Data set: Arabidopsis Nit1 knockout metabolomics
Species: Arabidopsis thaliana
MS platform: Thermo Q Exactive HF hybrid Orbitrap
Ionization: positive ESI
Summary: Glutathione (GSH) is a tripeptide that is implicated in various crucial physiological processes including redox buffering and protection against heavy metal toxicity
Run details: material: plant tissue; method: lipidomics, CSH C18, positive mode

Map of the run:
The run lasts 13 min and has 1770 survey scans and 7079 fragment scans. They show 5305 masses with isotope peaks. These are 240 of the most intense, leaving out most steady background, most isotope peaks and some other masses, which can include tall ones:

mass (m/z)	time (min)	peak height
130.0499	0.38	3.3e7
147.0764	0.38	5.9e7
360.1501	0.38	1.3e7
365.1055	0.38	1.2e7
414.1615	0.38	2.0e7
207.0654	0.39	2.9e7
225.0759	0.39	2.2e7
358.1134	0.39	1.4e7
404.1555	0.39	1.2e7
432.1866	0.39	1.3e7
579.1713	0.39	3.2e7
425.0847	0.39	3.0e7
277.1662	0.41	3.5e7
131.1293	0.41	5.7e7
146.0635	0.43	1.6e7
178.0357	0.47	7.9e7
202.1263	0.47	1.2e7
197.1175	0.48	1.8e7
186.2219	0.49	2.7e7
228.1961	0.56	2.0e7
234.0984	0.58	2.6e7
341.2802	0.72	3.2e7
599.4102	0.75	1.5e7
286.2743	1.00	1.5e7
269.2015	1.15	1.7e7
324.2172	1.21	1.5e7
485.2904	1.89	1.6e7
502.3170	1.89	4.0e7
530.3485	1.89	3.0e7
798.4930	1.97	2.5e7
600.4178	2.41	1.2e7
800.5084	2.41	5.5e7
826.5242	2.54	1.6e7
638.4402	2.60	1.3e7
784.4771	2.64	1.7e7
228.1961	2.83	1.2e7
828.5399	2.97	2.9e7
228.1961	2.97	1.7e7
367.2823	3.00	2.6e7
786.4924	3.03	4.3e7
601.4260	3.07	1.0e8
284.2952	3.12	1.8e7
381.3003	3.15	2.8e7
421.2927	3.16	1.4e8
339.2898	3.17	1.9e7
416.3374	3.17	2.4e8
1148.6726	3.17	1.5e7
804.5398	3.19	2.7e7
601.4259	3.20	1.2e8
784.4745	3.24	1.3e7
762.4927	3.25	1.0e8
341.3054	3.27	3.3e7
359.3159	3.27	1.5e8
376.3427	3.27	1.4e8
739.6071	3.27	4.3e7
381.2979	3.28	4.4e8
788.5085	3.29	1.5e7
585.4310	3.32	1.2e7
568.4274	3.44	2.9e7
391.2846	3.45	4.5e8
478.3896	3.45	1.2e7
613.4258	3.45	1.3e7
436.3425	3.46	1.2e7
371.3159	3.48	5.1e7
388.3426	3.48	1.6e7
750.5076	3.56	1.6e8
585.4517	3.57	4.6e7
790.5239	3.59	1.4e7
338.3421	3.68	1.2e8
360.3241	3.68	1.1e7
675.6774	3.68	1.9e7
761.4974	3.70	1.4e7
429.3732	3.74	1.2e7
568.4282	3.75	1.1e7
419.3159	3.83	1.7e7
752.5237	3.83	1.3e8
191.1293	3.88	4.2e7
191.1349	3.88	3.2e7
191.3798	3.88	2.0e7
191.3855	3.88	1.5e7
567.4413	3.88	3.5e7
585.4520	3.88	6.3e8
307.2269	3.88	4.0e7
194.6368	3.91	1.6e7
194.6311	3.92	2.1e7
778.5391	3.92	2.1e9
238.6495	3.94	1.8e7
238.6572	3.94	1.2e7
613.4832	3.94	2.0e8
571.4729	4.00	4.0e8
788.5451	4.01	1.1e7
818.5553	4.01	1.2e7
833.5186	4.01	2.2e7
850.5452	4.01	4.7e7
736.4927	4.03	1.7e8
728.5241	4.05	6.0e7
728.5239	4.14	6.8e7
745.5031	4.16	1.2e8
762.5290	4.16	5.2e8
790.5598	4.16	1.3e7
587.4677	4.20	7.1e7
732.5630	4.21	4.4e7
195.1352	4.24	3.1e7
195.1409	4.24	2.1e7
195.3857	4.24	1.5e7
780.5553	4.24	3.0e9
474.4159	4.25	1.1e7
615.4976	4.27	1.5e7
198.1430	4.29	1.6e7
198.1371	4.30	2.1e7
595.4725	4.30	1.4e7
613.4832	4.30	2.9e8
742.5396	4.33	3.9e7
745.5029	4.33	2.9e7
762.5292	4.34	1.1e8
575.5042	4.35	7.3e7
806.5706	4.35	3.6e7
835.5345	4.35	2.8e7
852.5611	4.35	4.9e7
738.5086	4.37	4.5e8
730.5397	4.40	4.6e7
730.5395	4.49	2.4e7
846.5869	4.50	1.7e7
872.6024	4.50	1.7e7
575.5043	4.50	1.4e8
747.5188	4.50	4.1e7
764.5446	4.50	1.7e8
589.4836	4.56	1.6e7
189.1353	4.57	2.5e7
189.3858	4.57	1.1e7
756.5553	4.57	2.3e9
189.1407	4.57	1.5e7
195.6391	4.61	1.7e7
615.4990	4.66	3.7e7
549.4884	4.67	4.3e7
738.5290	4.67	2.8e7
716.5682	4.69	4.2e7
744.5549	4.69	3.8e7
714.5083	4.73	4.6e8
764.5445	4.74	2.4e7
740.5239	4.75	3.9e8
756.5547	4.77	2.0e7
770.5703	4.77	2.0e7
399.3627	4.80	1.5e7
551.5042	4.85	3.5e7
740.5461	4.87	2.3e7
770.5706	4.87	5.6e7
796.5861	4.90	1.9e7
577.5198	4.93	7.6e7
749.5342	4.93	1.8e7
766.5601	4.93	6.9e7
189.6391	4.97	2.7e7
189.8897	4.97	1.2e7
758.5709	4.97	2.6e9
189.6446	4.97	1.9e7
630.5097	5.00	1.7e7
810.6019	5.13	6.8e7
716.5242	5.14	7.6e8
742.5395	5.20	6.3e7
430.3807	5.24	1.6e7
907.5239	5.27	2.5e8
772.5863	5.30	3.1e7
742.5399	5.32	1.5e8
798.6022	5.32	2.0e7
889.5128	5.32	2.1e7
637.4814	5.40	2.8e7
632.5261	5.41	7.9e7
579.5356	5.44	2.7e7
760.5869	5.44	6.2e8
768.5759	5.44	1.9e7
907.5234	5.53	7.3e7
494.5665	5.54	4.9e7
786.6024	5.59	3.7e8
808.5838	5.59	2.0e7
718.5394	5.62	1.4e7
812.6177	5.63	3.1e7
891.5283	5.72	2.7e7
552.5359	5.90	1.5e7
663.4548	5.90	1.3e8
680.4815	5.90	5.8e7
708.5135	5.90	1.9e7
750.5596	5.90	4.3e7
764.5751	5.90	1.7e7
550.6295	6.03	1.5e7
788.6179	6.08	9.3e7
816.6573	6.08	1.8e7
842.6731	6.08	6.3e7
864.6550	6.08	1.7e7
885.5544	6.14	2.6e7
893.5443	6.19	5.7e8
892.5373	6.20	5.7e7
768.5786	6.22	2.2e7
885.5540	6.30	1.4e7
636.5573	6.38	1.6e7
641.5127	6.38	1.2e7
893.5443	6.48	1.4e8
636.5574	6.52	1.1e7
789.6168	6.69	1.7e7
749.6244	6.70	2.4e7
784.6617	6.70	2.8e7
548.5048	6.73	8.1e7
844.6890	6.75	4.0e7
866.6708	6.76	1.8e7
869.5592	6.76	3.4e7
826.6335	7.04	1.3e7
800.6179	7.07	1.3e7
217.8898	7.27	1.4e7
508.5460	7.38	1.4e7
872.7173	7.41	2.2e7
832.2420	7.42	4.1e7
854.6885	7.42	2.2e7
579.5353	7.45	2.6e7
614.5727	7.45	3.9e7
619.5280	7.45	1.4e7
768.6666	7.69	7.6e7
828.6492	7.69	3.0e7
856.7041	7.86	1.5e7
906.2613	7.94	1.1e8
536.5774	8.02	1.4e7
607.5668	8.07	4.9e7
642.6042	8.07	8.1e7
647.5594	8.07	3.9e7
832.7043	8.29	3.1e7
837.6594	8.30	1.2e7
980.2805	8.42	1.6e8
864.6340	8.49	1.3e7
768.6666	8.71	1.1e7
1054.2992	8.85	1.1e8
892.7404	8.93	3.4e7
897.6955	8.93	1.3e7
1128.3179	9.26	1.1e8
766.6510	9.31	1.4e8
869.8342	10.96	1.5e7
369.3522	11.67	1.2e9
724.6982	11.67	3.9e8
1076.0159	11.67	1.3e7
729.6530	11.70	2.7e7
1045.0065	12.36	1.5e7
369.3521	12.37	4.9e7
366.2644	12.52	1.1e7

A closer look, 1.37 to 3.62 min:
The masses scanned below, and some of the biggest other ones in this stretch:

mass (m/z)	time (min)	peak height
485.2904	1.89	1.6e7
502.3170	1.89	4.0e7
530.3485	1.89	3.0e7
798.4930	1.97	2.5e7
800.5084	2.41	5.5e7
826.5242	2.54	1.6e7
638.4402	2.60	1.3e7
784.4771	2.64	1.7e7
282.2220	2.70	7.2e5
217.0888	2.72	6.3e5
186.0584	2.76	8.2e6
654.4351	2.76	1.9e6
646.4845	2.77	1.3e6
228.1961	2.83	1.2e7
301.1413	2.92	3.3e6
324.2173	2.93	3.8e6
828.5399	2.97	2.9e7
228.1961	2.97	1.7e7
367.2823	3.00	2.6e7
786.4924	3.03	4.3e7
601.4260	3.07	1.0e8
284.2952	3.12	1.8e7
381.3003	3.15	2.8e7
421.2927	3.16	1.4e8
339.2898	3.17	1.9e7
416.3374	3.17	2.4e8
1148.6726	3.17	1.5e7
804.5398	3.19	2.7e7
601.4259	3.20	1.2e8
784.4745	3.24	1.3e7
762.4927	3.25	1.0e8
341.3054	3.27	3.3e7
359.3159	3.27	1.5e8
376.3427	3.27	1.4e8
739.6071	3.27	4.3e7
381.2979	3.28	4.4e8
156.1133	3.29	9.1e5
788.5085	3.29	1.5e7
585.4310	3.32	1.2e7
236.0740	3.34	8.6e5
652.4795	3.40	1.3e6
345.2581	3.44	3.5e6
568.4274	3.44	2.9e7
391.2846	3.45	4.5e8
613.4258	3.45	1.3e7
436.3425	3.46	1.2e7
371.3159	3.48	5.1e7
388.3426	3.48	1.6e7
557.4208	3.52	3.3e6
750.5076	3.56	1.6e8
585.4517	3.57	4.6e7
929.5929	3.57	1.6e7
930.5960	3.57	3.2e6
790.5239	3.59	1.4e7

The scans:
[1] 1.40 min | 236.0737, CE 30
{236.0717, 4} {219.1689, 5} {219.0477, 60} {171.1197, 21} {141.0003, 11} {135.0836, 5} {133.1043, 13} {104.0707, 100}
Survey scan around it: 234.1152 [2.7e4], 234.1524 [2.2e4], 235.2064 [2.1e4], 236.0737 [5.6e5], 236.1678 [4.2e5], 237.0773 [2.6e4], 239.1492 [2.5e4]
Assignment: Tentative composition C12H14NO2S+. Another ion of the same compound would help confirm this.
Peak formulas, by exact mass: 236.0717 = precursor; 219.0477 = C12H11O2S+ loss of NH3; 141.0003 = C6H5O2S+ loss of C6H9N

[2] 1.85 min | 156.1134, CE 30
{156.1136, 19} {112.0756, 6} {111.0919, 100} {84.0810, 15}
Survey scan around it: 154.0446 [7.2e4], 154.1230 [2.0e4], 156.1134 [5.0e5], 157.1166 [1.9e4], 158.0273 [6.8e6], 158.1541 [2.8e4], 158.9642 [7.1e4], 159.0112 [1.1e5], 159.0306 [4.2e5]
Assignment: C7H14N3O+; most likely C7H13N3O as [M+H]+. No structure assigned. Class: Carboxylic acids and derivatives.
Peak formulas, by exact mass: 156.1136 = precursor; 112.0756 = C6H10NO+ loss of CH4N2; 111.0919 = C6H11N2+ loss of CH3NO; 84.0810 = C5H10N+ loss of C2H4N2O

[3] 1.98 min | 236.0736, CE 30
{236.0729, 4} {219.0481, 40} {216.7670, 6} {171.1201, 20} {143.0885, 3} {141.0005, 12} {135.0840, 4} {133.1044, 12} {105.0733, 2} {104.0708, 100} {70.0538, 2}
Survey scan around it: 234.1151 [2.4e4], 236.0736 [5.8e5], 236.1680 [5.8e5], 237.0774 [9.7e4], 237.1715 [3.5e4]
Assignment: Tentative composition C12H14NO2S+. Another ion of the same compound would help confirm this.
Peak formulas, by exact mass: 236.0729 = precursor; 219.0481 = C12H11O2S+ loss of NH3; 141.0005 = C6H5O2S+ loss of C6H9N

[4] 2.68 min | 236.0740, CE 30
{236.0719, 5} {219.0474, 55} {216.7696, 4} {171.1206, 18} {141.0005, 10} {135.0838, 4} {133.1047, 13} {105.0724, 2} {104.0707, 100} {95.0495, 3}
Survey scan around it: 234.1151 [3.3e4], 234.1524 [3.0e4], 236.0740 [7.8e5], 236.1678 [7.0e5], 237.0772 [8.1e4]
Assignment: Tentative composition C12H14NO2S+. Another ion of the same compound would help confirm this.
Peak formulas, by exact mass: 236.0719 = precursor; 219.0474 = C12H11O2S+ loss of NH3; 141.0005 = C6H5O2S+ loss of C6H9N

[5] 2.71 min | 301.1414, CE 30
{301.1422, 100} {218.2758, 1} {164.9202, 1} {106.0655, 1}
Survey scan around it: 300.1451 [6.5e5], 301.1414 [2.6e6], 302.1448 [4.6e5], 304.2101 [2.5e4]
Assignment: Composition C16H22NaO4+; not identified further. Another ion of the same compound would help confirm this.

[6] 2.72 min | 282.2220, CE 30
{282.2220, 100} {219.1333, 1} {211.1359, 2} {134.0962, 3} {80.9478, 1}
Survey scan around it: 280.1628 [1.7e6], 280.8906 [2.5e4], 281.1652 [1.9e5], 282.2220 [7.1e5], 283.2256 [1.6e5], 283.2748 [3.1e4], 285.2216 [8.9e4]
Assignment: Composition C20H28N+; not identified further.
Peak formulas, by exact mass: 282.2220 = precursor; 211.1359 = C15H17N+•; 134.0962 = C9H12N+ loss of C11H16

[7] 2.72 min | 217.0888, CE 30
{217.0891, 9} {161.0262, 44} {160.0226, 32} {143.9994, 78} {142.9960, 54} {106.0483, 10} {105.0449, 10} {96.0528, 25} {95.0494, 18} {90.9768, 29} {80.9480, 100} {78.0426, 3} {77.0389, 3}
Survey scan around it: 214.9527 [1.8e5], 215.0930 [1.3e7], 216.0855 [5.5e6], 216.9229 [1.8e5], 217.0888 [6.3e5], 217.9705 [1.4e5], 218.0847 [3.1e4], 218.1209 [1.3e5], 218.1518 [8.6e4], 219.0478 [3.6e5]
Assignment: Losses from the precursor: C4H8 to 161.0262. By mass alone: 95.0494 C6H7O+.

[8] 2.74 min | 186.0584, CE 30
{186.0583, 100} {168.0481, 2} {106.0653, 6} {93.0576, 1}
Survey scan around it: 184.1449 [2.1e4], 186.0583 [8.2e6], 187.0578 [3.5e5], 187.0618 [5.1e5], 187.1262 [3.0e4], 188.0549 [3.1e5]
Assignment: Tentative composition C8H12NO2S+. The call may need more than this one scan.
Peak formulas, by exact mass: 186.0583 = precursor; 168.0481 = C8H10NOS+ loss of H2O; 106.0653 = C7H8N+ loss of CH4O2S; 93.0576 = C6H7N+•

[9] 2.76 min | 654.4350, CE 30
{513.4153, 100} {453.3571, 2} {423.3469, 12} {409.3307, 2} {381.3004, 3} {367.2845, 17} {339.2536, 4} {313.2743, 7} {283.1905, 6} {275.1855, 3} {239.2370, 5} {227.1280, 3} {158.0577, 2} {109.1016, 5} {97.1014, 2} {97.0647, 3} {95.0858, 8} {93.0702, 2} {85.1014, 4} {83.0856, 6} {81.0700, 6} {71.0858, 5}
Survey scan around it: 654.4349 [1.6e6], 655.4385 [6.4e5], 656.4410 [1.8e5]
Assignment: Tentative composition C32H65NO10P+.
Peak formulas, by exact mass: 513.4153 = C30H57O6+ loss of C2H8NO4P; 423.3469 = C26H47O4+; 367.2845 = C22H39O4+; 313.2743 = C19H37O3+; 283.1905 = C16H27O4+; 239.2370 = C16H31O+; 109.1016 = C8H13+; 95.0858 = C7H11+; 83.0856 = C6H11+; 81.0700 = C6H9+; 71.0858 = C5H11+

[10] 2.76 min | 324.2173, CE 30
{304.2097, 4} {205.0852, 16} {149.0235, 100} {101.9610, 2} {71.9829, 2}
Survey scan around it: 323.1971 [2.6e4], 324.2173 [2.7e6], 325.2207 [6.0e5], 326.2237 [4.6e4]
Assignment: C18H30NO4+; most likely C18H26O4 as [M+NH4]+. No structure assigned. Class: Benzene and substituted derivatives.
Possible structures for C18H26O4 [M+NH4]+ (probability): 1-O-butyl 2-O-hexyl benzene-1,2-dicarboxylate, CCCCCCOC(=O)c1ccccc1C(=O)OCCCC (0.12); something else (0.88)
Peak formulas, by exact mass: 149.0235 = C8H5O3+

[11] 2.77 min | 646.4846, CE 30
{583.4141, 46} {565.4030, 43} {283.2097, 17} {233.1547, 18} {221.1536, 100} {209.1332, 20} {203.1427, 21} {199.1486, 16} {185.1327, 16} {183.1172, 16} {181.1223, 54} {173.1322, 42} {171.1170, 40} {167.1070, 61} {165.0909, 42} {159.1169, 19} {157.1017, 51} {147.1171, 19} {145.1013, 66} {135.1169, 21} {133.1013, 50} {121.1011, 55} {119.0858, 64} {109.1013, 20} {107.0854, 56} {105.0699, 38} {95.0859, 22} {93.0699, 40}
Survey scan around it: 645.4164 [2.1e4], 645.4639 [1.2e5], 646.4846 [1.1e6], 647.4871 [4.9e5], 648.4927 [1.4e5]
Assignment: Tentative composition C42H64NO4+.
Peak formulas, by exact mass: 583.4141 = C40H55O3+; 565.4030 = C40H53O2+; 233.1547 = C15H21O2+; 221.1536 = C14H21O2+; 209.1332 = C16H17+; 203.1427 = C14H19O+; 199.1486 = C15H19+; 185.1327 = C14H17+; 183.1172 = C14H15+; 181.1223 = C11H17O2+; 173.1322 = C13H17+; 171.1170 = C13H15+; 167.1070 = C10H15O2+; 165.0909 = C10H13O2+; 159.1169 = C12H15+; 157.1017 = C12H13+; 147.1171 = C11H15+; 145.1013 = C11H13+; 135.1169 = C10H15+; 133.1013 = C10H13+; 121.1011 = C9H13+; 119.0858 = C9H11+; 109.1013 = C8H13+; 107.0854 = C8H11+; 105.0699 = C8H9+; 95.0859 = C7H11+; 93.0699 = C7H9+

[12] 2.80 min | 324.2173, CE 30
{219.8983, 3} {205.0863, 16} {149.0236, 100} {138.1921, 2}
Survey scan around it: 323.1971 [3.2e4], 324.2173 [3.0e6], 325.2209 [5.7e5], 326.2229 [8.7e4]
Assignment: Composition C18H30NO4+; not identified further. Class: Benzene and substituted derivatives.
Peak formulas, by exact mass: 149.0236 = C8H5O3+

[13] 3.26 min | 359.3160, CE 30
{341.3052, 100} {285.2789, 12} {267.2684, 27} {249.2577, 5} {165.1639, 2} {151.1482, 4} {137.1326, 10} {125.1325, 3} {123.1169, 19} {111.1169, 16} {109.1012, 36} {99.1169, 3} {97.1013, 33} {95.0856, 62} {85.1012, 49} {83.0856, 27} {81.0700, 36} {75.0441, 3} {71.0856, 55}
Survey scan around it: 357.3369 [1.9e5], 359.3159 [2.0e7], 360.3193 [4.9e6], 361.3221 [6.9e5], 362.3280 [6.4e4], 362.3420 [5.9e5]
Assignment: C21H42O4, [M+H]+: MG 18:0 or an isomer (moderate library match). The spectrum gives chain length, not branching or attachment site. Belongs to monoacylglycerol.
Peak formulas, by exact mass: 341.3052 = C21H41O3+ loss of H2O; 285.2789 = C18H37O2+ loss of C3H6O2; 267.2684 = C18H35O+ loss of C3H8O3; 249.2577 = C18H33+; 165.1639 = C12H21+; 151.1482 = C11H19+; 137.1326 = C10H17+; 125.1325 = C9H17+; 123.1169 = C9H15+; 111.1169 = C8H15+; 109.1012 = C8H13+; 99.1169 = C7H15+; 97.1013 = C7H13+; 95.0856 = C7H11+; 85.1012 = C6H13+; 83.0856 = C6H11+; 81.0700 = C6H9+; 75.0441 = C3H7O2+; 71.0856 = C5H11+

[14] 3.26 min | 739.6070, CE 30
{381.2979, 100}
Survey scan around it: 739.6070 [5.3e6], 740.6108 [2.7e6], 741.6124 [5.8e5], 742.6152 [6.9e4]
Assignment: Elutes with scan 13, and together they fit one molecule, C21H42O4, as [M+H]+ there and [2M+Na]+ here. The ion is then C42H84NaO8+.
Peak formulas, by exact mass: 381.2979 = C21H42NaO4+

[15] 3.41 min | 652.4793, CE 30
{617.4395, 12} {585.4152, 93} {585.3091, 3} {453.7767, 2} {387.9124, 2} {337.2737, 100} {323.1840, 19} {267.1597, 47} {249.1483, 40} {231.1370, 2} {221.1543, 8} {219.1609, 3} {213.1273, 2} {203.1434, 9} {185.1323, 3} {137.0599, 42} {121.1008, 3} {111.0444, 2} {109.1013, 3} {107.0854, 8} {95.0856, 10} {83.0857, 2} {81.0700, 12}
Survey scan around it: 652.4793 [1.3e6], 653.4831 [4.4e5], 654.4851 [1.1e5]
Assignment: C37H66NO8+; most likely C37H62O8 as [M+NH4]+. No structure assigned.
Peak formulas, by exact mass: 585.4152 = C36H57O6+; 337.2737 = C21H37O3+; 267.1597 = C15H23O4+; 249.1483 = C15H21O3+; 221.1543 = C14H21O2+; 203.1434 = C14H19O+; 137.0599 = C8H9O2+; 107.0854 = C8H11+; 95.0856 = C7H11+; 81.0700 = C6H9+

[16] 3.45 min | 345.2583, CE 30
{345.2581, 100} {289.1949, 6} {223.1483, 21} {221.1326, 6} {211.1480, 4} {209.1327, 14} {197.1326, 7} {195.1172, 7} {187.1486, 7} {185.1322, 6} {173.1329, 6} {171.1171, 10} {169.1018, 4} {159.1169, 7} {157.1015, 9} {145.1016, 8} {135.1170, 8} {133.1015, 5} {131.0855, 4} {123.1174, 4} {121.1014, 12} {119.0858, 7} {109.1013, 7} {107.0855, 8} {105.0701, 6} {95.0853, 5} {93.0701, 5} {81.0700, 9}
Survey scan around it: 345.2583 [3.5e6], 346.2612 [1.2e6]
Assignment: The ion is best explained as C26H33+.
Peak formulas, by exact mass: 345.2581 = precursor; 289.1949 = C22H25+ loss of C4H8; 223.1483 = C17H19+ loss of C9H14; 221.1326 = C17H17+ loss of C9H16; 211.1480 = C16H19+ loss of C10H14; 209.1327 = C16H17+ loss of C10H16; 197.1326 = C15H17+ loss of C11H16; 195.1172 = C15H15+ loss of C11H18; 187.1486 = C14H19+ loss of C12H14; 185.1322 = C14H17+ loss of C12H16; 173.1329 = C13H17+ loss of C13H16; 171.1171 = C13H15+ loss of C13H18; 169.1018 = C13H13+ loss of C13H20; 159.1169 = C12H15+ loss of C14H18; 157.1015 = C12H13+ loss of C14H20; 145.1016 = C11H13+; 135.1170 = C10H15+; 133.1015 = C10H13+; 131.0855 = C10H11+; 123.1174 = C9H15+; 121.1014 = C9H13+; 119.0858 = C9H11+; 109.1013 = C8H13+; 107.0855 = C8H11+; 105.0701 = C8H9+; 95.0853 = C7H11+; 93.0701 = C7H9+; 81.0700 = C6H9+

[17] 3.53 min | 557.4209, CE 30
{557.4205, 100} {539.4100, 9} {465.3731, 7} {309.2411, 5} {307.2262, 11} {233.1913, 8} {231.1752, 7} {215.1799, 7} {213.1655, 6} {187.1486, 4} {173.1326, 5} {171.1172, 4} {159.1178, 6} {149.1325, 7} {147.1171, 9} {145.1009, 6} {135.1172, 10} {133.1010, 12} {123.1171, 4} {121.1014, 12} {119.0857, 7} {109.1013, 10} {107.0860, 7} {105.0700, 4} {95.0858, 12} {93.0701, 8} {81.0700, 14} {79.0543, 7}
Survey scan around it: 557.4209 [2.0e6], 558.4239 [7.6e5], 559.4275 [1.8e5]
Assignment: Tentative composition C35H57O5+.
Peak formulas, by exact mass: 557.4205 = precursor; 539.4100 = C35H55O4+ loss of H2O; 465.3731 = C32H49O2+ loss of C3H8O3; 233.1913 = C16H25O+; 231.1752 = C16H23O+; 215.1799 = C16H23+; 187.1486 = C14H19+; 173.1326 = C13H17+; 171.1172 = C13H15+; 159.1178 = C12H15+; 149.1325 = C11H17+; 147.1171 = C11H15+; 145.1009 = C11H13+; 135.1172 = C10H15+; 133.1010 = C10H13+; 123.1171 = C9H15+; 121.1014 = C9H13+; 119.0857 = C9H11+; 109.1013 = C8H13+; 107.0860 = C8H11+; 105.0700 = C8H9+; 95.0858 = C7H11+; 93.0701 = C7H9+; 81.0700 = C6H9+; 79.0543 = C6H7+

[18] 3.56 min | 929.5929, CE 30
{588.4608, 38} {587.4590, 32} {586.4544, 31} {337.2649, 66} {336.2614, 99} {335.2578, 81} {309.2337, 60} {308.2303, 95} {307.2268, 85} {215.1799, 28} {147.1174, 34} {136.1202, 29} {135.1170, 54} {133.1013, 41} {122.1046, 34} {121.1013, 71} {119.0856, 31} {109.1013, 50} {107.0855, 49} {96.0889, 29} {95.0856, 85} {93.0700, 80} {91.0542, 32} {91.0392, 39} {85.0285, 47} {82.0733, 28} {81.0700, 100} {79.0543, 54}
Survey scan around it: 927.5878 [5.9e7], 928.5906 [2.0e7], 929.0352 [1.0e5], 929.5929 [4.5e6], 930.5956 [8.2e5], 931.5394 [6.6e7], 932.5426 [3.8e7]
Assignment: By mass alone: 147.1174 C11H15+, 135.1170 C10H15+, 133.1013 C10H13+, 121.1013 C9H13+, 119.0856 C9H11+, 109.1013 C8H13+, 107.0855 C8H11+, 95.0856 C7H11+, 93.0700 C7H9+, 91.0542 C7H7+, 91.0392 C3H7O3+, 85.0285 C4H5O2+, 81.0700 C6H9+, 79.0543 C6H7+.

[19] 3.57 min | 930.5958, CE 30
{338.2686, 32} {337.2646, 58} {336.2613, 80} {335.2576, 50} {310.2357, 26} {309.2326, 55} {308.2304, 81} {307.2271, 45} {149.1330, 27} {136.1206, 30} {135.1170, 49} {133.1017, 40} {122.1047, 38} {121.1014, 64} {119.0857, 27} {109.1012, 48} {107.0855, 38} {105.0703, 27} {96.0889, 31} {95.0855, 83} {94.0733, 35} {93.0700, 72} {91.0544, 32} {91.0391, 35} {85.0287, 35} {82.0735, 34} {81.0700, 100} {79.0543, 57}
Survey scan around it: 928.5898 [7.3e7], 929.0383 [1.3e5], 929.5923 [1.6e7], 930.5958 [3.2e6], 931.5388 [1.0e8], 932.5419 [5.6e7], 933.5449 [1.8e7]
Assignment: By mass alone: 149.1330 C11H17+, 135.1170 C10H15+, 133.1017 C10H13+, 121.1014 C9H13+, 119.0857 C9H11+, 109.1012 C8H13+, 107.0855 C8H11+, 105.0703 C8H9+, 95.0855 C7H11+, 93.0700 C7H9+, 91.0544 C7H7+, 91.0391 C3H7O3+, 85.0287 C4H5O2+, 81.0700 C6H9+, 79.0543 C6H7+.

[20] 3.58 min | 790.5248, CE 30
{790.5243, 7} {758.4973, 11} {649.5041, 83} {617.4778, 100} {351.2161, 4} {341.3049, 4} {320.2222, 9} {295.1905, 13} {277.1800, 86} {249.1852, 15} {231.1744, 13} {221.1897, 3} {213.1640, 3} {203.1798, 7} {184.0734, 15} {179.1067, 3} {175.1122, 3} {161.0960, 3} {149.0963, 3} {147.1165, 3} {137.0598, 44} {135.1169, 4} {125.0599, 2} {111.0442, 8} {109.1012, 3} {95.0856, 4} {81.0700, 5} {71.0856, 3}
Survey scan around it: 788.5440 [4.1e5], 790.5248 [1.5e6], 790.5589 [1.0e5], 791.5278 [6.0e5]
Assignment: Tentative composition C41H77NO11P+. Class: Glycerophospholipids.
Peak formulas, by exact mass: 790.5243 = precursor; 758.4973 = C40H73NO10P+ loss of CH4O; 649.5041 = C39H69O7+ loss of C2H8NO4P; 617.4778 = C38H65O6+; 351.2161 = C20H31O5+; 320.2222 = C19H30NO3+; 295.1905 = C17H27O4+; 277.1800 = C17H25O3+; 249.1852 = C16H25O2+; 231.1744 = C16H23O+; 203.1798 = C15H23+; 184.0734 = C5H15NO4P+; 137.0598 = C8H9O2+; 111.0442 = C6H7O2+; 95.0856 = C7H11+; 81.0700 = C6H9+

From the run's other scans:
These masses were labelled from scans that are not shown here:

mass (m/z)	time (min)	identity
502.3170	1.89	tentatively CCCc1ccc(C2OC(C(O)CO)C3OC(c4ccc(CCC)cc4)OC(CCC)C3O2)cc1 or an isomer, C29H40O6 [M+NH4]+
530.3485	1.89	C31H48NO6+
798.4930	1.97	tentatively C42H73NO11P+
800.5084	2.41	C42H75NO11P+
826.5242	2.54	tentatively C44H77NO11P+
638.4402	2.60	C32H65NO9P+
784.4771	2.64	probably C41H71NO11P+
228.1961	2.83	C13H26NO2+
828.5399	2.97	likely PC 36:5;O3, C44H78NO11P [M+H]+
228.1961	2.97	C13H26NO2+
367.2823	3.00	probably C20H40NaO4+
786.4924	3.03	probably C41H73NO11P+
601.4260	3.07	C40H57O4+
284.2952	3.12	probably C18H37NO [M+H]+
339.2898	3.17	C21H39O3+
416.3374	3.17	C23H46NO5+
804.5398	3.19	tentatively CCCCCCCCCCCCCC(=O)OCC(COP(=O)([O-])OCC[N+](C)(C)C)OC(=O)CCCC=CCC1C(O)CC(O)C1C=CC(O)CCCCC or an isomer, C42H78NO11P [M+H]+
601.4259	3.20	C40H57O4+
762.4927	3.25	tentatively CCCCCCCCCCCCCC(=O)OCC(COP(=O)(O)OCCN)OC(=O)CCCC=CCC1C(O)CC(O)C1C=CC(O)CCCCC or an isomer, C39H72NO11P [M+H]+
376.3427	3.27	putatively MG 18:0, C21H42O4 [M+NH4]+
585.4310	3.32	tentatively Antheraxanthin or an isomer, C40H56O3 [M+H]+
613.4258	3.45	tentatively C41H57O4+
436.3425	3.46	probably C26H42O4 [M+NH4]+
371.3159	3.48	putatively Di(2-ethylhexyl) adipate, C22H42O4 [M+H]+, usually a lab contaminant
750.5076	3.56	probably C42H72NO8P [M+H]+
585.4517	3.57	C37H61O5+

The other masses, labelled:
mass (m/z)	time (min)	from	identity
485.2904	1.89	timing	probably [M+H]+ of the molecule that gives 502.3170 (C29H40O6)
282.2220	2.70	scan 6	C20H28N+
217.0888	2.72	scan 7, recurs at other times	unlabelled (perhaps background, or a peak's tail)
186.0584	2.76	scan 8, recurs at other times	tentatively C8H12NO2S+ (perhaps background, or a peak's tail)
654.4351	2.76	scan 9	tentatively C32H65NO10P+
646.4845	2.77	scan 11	tentatively C42H64NO4+
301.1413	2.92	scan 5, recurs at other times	probably C16H22NaO4+ (perhaps background, or a peak's tail)
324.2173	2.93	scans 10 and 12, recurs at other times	probably C18H26O4 [M+NH4]+ (perhaps background, or a peak's tail)
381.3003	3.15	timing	probably [M+H-H2O]+ of the molecule that gives 416.3374 (C23H42O5)
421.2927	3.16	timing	probably [M+Na]+ of the molecule that gives 416.3374 (C23H42O5)
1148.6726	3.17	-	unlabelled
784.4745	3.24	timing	probably [M+Na]+ of the molecule that gives 762.4927 (C39H72NO11P)
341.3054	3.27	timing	probably [M+H-H2O]+ of the molecule that gives 376.3427 (putatively MG 18:0)
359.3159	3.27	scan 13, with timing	probably [M+H]+ of the molecule that gives 376.3427 (putatively MG 18:0)
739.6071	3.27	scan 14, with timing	probably [2M+Na]+ of the molecule that gives 376.3427 (putatively MG 18:0)
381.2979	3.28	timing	probably [M+Na]+ of the molecule that gives 376.3427 (putatively MG 18:0)
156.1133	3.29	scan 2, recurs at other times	probably C7H13N3O [M+H]+ (perhaps background, or a peak's tail)
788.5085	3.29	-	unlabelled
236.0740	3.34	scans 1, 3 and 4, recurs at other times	tentatively C12H14NO2S+ (perhaps background, or a peak's tail)
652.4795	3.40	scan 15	probably C37H62O8 [M+NH4]+
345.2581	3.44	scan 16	C26H33+
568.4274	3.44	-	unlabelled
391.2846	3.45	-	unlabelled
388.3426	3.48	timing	probably [M+NH4]+ of the molecule that gives 371.3159 (putatively Di(2-ethylhexyl) adipate), usually a lab contaminant
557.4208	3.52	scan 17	tentatively C35H57O5+
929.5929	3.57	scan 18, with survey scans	probably an isotope peak of 926.5850
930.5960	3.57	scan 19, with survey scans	probably an isotope peak of 926.5850
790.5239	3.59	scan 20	tentatively C41H77NO11P+

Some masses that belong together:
- At 1.89 min, 2 masses probably come from one molecule, tentatively CCCc1ccc(C2OC(C(O)CO)C3OC(c4ccc(CCC)cc4)OC(CCC)C3O2)cc1 or an isomer (C29H40O6): 502.3170 [M+NH4]+ and 485.2904 [M+H]+.
- At 3.17 min, 3 masses probably come from one molecule, C23H42O5: 416.3374 [M+NH4]+, 421.2927 [M+Na]+ and 381.3003 [M+H-H2O]+.
- At 3.25 min, 2 masses probably come from one molecule, tentatively CCCCCCCCCCCCCC(=O)OCC(COP(=O)(O)OCCN)OC(=O)CCCC=CCC1C(O)CC(O)C1C=CC(O)CCCCC or an isomer (C39H72NO11P): 762.4927 [M+H]+ and 784.4745 [M+Na]+.
- At 3.27 min, 5 masses probably come from one molecule, putatively MG 18:0 (C21H42O4): 376.3427 [M+NH4]+, 359.3159 [M+H]+, 381.2979 [M+Na]+, 341.3054 [M+H-H2O]+ and 739.6071 [2M+Na]+.
- At 3.48 min, 2 masses probably come from one molecule, putatively Di(2-ethylhexyl) adipate (C22H42O4), usually a lab contaminant: 371.3159 [M+H]+ and 388.3426 [M+NH4]+.